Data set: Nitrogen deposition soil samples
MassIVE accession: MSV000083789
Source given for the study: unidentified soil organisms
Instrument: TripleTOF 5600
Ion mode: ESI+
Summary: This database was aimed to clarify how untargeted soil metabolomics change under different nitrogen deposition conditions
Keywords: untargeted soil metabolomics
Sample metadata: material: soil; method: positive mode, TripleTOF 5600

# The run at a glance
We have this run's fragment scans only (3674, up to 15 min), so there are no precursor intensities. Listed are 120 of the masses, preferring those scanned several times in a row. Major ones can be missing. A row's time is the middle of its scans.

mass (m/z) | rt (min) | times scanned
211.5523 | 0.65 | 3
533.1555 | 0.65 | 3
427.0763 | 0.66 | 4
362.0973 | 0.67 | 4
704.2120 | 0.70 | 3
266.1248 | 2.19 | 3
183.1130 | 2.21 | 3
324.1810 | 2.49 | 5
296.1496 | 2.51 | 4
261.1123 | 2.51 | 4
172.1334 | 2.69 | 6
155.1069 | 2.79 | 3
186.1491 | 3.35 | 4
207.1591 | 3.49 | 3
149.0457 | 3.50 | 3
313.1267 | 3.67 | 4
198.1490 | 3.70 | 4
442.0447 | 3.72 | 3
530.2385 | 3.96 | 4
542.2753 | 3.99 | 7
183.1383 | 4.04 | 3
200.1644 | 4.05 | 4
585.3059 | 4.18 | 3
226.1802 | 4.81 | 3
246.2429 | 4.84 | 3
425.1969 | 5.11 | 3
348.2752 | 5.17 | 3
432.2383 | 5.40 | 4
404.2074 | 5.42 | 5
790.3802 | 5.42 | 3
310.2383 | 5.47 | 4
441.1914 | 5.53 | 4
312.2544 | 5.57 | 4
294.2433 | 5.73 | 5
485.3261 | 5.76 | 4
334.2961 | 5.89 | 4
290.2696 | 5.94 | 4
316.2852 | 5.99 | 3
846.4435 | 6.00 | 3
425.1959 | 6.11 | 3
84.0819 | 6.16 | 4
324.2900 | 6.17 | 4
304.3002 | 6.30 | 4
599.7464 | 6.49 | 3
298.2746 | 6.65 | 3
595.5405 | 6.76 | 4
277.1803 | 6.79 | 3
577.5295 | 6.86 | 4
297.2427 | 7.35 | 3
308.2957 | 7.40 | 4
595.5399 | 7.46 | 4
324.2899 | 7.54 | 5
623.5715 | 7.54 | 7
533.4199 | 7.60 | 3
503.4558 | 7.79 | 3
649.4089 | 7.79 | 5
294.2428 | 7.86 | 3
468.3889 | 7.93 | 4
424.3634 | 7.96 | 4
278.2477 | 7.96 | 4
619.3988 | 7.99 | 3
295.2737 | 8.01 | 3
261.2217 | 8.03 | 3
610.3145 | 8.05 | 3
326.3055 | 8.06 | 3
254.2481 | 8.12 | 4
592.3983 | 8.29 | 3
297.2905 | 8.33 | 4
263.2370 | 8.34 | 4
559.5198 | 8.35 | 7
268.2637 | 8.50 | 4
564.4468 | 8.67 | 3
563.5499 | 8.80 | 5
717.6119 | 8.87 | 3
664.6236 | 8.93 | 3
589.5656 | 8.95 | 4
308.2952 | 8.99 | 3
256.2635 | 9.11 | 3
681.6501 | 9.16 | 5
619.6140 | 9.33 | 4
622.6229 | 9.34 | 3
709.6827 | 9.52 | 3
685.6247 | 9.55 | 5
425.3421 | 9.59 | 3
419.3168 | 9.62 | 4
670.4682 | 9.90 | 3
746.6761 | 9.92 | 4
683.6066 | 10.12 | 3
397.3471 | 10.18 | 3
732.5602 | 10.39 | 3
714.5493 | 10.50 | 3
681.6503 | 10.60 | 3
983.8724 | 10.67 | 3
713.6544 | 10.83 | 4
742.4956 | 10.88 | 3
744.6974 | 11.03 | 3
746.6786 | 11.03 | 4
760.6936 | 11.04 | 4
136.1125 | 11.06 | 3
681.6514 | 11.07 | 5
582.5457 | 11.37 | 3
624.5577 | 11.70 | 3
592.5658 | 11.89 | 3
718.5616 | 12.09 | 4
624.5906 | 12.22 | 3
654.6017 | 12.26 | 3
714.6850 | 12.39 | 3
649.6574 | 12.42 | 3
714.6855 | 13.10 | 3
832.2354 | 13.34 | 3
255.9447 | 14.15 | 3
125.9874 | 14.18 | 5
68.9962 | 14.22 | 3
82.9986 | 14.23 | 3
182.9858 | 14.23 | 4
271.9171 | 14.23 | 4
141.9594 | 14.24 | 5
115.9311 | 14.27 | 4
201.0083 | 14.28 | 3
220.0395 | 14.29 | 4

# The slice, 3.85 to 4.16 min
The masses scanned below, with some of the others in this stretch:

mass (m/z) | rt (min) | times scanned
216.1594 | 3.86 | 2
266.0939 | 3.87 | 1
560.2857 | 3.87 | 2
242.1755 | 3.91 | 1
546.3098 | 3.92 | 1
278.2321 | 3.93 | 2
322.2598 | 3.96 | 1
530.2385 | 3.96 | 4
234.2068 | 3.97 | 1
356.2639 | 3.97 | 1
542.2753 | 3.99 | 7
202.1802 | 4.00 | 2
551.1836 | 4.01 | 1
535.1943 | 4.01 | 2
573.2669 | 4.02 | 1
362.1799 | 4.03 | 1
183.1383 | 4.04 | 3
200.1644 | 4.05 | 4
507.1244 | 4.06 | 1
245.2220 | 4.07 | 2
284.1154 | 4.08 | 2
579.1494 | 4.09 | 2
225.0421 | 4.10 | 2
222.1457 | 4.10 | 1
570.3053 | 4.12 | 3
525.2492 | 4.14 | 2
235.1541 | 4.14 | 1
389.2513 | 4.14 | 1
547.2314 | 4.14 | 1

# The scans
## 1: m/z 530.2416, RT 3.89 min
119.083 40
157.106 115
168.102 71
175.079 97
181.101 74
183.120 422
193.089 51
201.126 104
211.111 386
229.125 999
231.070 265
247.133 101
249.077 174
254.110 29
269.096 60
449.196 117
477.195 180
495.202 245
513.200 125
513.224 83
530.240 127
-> Ion C28H36NO9+, likely [M+NH4]+ of C28H32O9; structure open. Estimated probability 0.94.
Annotated peaks: 168.102 C9H14NO2+ | 181.101 C14H13+ | 201.126 C14H17O+ | 211.111 C15H15O+ | 229.125 C15H17O2+ | 231.070 C6H15O9+ | 247.133 C15H19O3+ | 249.077 C13H13O5+ | 269.096 C20H13O+ | 449.196 C27H29O6+ | 477.195 C28H29O7+ (2 H2O + NH3 lost) | 495.202 C28H31O8+ (H2O + NH3 lost) | 530.240 C28H36NO9+ (precursor)

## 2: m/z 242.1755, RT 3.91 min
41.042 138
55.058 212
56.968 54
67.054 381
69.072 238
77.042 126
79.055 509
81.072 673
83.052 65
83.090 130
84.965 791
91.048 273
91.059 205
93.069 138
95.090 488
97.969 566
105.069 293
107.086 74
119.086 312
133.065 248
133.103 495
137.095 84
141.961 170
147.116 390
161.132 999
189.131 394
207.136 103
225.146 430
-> The ion is C13H24NO3+.

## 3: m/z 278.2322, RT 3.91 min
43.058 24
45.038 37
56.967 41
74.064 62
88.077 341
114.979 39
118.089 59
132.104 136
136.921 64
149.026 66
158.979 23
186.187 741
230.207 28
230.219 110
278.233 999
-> Ion C14H32NO4+, likely [M+H]+ of C14H31NO4; structure open. Estimated probability 0.85. Likely class: Organonitrogen compounds. A better scan would help confirm this.
Annotated peaks: 88.077 C4H10NO+ (C10H22O3 lost) | 132.104 C6H14NO2+ (C8H18O2 lost) | 186.187 C11H24NO+ (C3H8O3 lost) | 278.233 C14H32NO4+ (precursor)
Possible structures for C14H31NO4 [M+H]+ (probability): CCCCCCCC[N+]([O-])(CCO)CCOCCO (in silico) (0.15) | 3-[2,3-dihydroxypropyl(octyl)amino]propane-1,2-diol, CCCCCCCCN(CC(O)CO)CC(O)CO (0.03) | none of these (0.82)

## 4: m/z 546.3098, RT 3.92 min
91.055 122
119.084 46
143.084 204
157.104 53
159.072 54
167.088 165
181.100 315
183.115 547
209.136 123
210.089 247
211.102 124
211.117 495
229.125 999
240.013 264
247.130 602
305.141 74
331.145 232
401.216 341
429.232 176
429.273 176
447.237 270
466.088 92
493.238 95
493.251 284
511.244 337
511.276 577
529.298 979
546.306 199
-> Losses from the precursor: H2O + NH3 to 511.276. By mass alone: 91.055 C7H7+.

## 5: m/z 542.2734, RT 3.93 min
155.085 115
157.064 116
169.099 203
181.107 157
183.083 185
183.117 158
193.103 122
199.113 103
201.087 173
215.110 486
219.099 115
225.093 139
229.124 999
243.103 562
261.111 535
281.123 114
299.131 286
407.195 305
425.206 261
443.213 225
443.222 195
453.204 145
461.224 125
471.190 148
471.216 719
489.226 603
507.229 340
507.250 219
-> Best ion formula, uncertain: C30H40NO8+. A better scan would help confirm this. Estimated probability 0.71.
Annotated peaks: 155.085 C12H11+ | 181.107 C7H17O5+ | 183.083 C13H11O+ | 183.117 C14H15+ | 193.103 C15H13+ | 199.113 C14H15O+ | 225.093 C15H13O2+ | 229.124 C15H17O2+ | 243.103 C15H15O3+ | 261.111 C15H17O4+ | 281.123 C11H21O8+ | 299.131 C18H19O4+ | 443.222 C29H31O4+ | 453.204 C30H29O4+ | 471.216 C30H31O5+ | 489.226 C30H33O6+ (2 H2O + NH3 lost)

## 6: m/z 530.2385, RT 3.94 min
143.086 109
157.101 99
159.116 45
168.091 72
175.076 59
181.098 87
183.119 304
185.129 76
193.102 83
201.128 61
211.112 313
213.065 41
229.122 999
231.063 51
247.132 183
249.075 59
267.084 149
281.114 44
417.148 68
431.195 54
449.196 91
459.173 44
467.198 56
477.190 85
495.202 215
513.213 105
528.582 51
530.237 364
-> Ion C28H36NO9+, likely [M+NH4]+ of C28H32O9; structure open. Estimated probability 0.95.
Annotated peaks: 143.086 C11H11+ | 157.101 C12H13+ | 159.116 C12H15+ | 175.076 C11H11O2+ | 183.119 C14H15+ | 193.102 C15H13+ | 201.128 C14H17O+ | 211.112 C15H15O+ | 229.122 C15H17O2+ | 247.132 C15H19O3+ | 249.075 C13H13O5+ | 267.084 C13H15O6+ | 449.196 C27H29O6+ | 477.190 C28H29O7+ (2 H2O + NH3 lost) | 495.202 C28H31O8+ (H2O + NH3 lost) | 513.213 C28H33O9+ (NH3 lost) | 530.237 C28H36NO9+ (precursor)

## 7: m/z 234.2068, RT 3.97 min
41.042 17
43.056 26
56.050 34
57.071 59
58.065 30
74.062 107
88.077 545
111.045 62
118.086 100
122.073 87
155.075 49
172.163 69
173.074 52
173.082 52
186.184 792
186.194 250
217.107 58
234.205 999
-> By mass alone: 118.086 C5H12NO2+, 57.071 C4H9+.

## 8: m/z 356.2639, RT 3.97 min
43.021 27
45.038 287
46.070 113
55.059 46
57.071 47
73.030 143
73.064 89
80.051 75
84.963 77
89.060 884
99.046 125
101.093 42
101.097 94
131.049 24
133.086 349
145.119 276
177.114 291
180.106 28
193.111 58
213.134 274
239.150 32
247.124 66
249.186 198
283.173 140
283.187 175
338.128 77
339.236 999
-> Tentatively CCCCOCCOCCOCCOCCOCCOCCO (C16H34O7, [M+NH4]+). Estimated probability 0.63. Likely class: Organooxygen compounds. A better scan would help confirm this.
Annotated peaks: 57.071 C4H9+ | 73.064 C4H9O+ | 89.060 C4H9O2+ | 101.097 C6H13O+ | 133.086 C6H13O3+ | 177.114 C8H17O4+ | 339.236 C16H35O7+ (NH3 lost)
Possible structures for C16H34O7 [M+NH4]+ (probability): CCCCOCCOCCOCCOCCOCCOCCO (0.63) | CC(C)COCCOCCOCCOCCOCCOCCO (0.03) | none of these (0.34)

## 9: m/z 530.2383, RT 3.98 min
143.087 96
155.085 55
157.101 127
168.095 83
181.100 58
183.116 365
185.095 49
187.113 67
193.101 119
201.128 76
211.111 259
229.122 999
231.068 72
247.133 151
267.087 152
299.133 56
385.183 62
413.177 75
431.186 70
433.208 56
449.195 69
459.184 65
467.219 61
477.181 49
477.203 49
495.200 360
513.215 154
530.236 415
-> Ion C28H36NO9+, likely [M+NH4]+ of C28H32O9; structure open. Estimated probability 0.94.
Annotated peaks: 143.087 C11H11+ | 155.085 C12H11+ | 157.101 C12H13+ | 183.116 C14H15+ | 187.113 C13H15O+ | 193.101 C15H13+ | 201.128 C14H17O+ | 211.111 C15H15O+ | 229.122 C15H17O2+ | 231.068 C13H11O4+ | 247.133 C15H19O3+ | 267.087 C13H15O6+ | 299.133 C11H23O9+ | 385.183 C26H25O3+ | 413.177 C27H25O4+ | 431.186 C27H27O5+ | 449.195 C27H29O6+ | 459.184 C28H27O6+ | 495.200 C28H31O8+ (H2O + NH3 lost) | 513.215 C28H33O9+ (NH3 lost) | 530.236 C28H36NO9+ (precursor)

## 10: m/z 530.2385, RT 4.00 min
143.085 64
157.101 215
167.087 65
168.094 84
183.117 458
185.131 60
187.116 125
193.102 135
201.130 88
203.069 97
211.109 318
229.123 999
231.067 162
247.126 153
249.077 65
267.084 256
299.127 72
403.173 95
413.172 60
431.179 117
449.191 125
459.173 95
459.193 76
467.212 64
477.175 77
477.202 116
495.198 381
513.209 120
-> Ion C28H36NO9+, likely [M+NH4]+ of C28H32O9; structure open. Estimated probability 0.93.
Annotated peaks: 143.085 C11H11+ | 157.101 C12H13+ | 167.087 C13H11+ | 183.117 C14H15+ | 193.102 C15H13+ | 201.130 C14H17O+ | 203.069 C12H11O3+ | 229.123 C15H17O2+ | 231.067 C13H11O4+ | 249.077 C13H13O5+ | 299.127 C18H19O4+ | 403.173 C22H27O7+ (C6H9NO2 lost) | 413.172 C27H25O4+ | 467.212 C27H31O7+ (CH5NO2 lost) | 495.198 C28H31O8+ (H2O + NH3 lost) | 513.209 C28H33O9+ (NH3 lost)

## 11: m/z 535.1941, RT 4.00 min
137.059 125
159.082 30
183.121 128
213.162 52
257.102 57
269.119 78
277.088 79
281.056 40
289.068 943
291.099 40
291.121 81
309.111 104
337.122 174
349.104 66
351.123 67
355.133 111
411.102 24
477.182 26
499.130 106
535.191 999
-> Comes out with scan 1, and together they fit one molecule, C28H32O9, as [M+NH4]+ there and [M+Na]+ here. The ion is then C28H32NaO9+.
Annotated peaks: 137.059 C8H9O2+ | 269.119 C17H17O3+ | 281.056 C18H10NaO2+ | 291.099 C17H16NaO3+ | 337.122 C22H18NaO2+ (C6H14O7 lost) | 349.104 C19H18NaO5+ (C9H14O4 lost) | 355.133 C22H20NaO3+ (C6H12O6 lost) | 535.191 C28H32NaO9+ (precursor)

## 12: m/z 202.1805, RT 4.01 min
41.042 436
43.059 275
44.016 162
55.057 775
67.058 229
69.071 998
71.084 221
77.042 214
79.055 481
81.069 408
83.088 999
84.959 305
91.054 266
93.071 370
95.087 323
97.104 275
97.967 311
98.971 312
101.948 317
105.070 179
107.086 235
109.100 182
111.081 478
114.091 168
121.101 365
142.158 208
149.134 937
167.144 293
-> Ion C11H24NO2+, likely [M+H]+ of C11H23NO2; structure open.

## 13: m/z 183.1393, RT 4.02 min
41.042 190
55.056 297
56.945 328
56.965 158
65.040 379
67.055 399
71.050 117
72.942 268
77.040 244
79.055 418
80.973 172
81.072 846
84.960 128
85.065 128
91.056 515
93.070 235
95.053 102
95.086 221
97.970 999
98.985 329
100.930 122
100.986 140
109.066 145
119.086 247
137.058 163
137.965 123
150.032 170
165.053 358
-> Best ion formula, uncertain: C11H19O2+. Another ion of the same compound would help confirm this. Much of the strong signal is not assigned to this ion.

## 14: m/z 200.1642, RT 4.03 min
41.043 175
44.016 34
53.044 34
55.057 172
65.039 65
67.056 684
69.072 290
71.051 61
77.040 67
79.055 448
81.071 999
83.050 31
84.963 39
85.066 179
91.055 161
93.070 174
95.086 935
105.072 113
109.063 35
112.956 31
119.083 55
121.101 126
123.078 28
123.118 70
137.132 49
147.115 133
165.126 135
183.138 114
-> The ion is C11H22NO2+. Estimated probability 0.98.
Annotated peaks: 65.039 C5H5+ | 67.056 C5H7+ (C6H15NO2 lost) | 77.040 C6H5+ | 79.055 C6H7+ | 81.071 C6H9+ (C5H13NO2 lost) | 85.066 C5H9O+ (C6H13NO lost) | 91.055 C7H7+ | 93.070 C7H9+ | 95.086 C7H11+ (C4H11NO2 lost) | 121.101 C9H13+ | 123.118 C9H15+ (C2H7NO2 lost) | 137.132 C10H17+ (CH5NO2 lost) | 183.138 C11H19O2+ (NH3 lost)

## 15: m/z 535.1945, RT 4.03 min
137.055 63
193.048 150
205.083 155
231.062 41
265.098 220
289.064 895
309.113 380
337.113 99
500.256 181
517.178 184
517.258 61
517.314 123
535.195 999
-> Comes out with scan 1, and the two masses fit one molecule, C28H32O9, as [M+NH4]+ there and [M+Na]+ here. The ion is then C28H32NaO9+.
Annotated peaks: 205.083 C10H14NaO3+ | 231.062 C11H12NaO4+ | 535.195 C28H32NaO9+ (precursor)

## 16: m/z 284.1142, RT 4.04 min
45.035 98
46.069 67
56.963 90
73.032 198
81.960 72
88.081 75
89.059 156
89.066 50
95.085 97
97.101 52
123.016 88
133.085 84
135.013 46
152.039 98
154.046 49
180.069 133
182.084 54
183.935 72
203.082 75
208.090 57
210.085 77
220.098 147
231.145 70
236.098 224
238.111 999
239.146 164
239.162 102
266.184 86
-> Losses from the precursor: CH2O2 to 238.111, CH2O2 + H2O to 220.098. By mass alone: 97.101 C7H13+, 89.059 C4H9O2+, 45.035 C2H5O+. Commonly read as 89.059 (polyethylene glycol unit), though other structures fit.

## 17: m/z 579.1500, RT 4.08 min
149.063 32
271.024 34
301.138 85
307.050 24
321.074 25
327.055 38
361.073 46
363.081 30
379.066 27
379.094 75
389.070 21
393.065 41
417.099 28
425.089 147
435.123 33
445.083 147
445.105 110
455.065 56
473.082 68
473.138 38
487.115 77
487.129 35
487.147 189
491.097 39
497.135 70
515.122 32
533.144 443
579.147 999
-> Tentative formulas, best first: C25H27N2O14+, score 0.19. Losses from the precursor: CH2O2 to 533.144.

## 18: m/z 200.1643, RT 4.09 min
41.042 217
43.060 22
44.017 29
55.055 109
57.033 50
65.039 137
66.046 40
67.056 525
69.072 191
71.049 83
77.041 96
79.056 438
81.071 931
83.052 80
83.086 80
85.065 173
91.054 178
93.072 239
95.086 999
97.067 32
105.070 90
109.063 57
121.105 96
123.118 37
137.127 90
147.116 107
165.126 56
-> The ion is C11H22NO2+. Estimated probability 0.98.
Annotated peaks: 55.055 C4H7+ (C7H15NO2 lost) | 57.033 C3H5O+ (C8H17NO lost) | 65.039 C5H5+ | 67.056 C5H7+ (C6H15NO2 lost) | 71.049 C4H7O+ (C7H15NO lost) | 79.056 C6H7+ | 81.071 C6H9+ (C5H13NO2 lost) | 83.086 C6H11+ (C5H11NO2 lost) | 85.065 C5H9O+ (C6H13NO lost) | 91.054 C7H7+ | 93.072 C7H9+ | 95.086 C7H11+ (C4H11NO2 lost) | 105.070 C8H9+ | 147.116 C11H15+ (2 H2O + NH3 lost) | 165.126 C11H17O+ (H2O + NH3 lost)

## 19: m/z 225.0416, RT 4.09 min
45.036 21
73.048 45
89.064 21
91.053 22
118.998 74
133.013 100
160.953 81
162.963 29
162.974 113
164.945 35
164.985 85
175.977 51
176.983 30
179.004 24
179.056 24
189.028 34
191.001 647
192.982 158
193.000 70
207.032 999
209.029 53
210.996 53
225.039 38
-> Likely siloxane background ion. Estimated probability 0.95.

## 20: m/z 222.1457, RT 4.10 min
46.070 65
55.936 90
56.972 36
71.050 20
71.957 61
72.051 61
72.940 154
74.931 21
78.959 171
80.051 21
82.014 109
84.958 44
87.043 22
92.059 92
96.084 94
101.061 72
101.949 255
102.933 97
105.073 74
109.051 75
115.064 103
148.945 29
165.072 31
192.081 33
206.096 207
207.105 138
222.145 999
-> The ion is C11H21NNaO2+. Another ion of the same compound would help confirm this.

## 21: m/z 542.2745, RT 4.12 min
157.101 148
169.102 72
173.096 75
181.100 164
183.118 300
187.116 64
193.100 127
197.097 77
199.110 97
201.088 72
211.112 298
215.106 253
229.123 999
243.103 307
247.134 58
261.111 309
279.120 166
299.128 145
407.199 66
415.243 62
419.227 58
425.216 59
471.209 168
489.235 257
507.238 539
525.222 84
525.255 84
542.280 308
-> The ion is C30H40NO8+. A better scan would help confirm this. Estimated probability 0.97.
Annotated peaks: 157.101 C12H13+ | 169.102 C13H13+ | 173.096 C12H13O+ | 183.118 C14H15+ | 193.100 C15H13+ | 197.097 C14H13O+ | 211.112 C15H15O+ | 215.106 C14H15O2+ | 229.123 C15H17O2+ | 243.103 C15H15O3+ | 247.134 C15H19O3+ | 261.111 C15H17O4+ | 279.120 C22H15+ | 299.128 C18H19O4+ | 407.199 C29H27O2+ | 425.216 C22H33O8+ (C8H7N lost) | 507.238 C30H35O7+ (H2O + NH3 lost) | 542.280 C30H40NO8+ (precursor)

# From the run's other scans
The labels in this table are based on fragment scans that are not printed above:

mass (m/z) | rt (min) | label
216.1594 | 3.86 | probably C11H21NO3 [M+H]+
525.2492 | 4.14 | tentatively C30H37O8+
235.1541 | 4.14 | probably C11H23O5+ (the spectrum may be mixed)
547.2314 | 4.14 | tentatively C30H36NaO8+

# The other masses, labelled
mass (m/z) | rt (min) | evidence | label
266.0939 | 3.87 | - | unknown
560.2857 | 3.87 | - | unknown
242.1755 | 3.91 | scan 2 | probably C13H24NO3+
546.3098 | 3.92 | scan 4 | unknown
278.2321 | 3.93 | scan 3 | probably C14H31NO4 [M+H]+
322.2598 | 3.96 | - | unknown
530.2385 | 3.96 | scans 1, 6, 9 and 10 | probably C28H32O9 [M+NH4]+
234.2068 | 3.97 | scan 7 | unknown
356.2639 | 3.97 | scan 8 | tentatively CCCCOCCOCCOCCOCCOCCOCCO, C16H34O7 [M+NH4]+, usually a lab contaminant
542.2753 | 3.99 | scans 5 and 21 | tentatively C30H40NO8+
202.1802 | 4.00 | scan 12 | probably C11H23NO2 [M+H]+
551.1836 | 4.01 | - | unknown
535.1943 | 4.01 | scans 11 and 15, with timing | probably [M+Na]+ of the molecule that gives 530.2385 (C28H32O9)
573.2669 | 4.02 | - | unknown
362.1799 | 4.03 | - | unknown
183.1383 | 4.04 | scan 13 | tentatively C11H19O2+ (the spectrum may be mixed)
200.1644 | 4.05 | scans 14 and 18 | C11H22NO2+
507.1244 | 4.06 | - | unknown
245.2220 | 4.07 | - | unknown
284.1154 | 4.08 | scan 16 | unknown
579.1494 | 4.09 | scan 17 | unknown
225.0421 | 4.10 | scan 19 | probably a siloxane background ion
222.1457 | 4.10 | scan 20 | probably C11H21NNaO2+
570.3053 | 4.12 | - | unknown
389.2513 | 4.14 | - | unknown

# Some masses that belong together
- At 3.96 min, 2 masses probably come from one molecule, C28H32O9: 530.2385 [M+NH4]+ and 535.1943 [M+Na]+.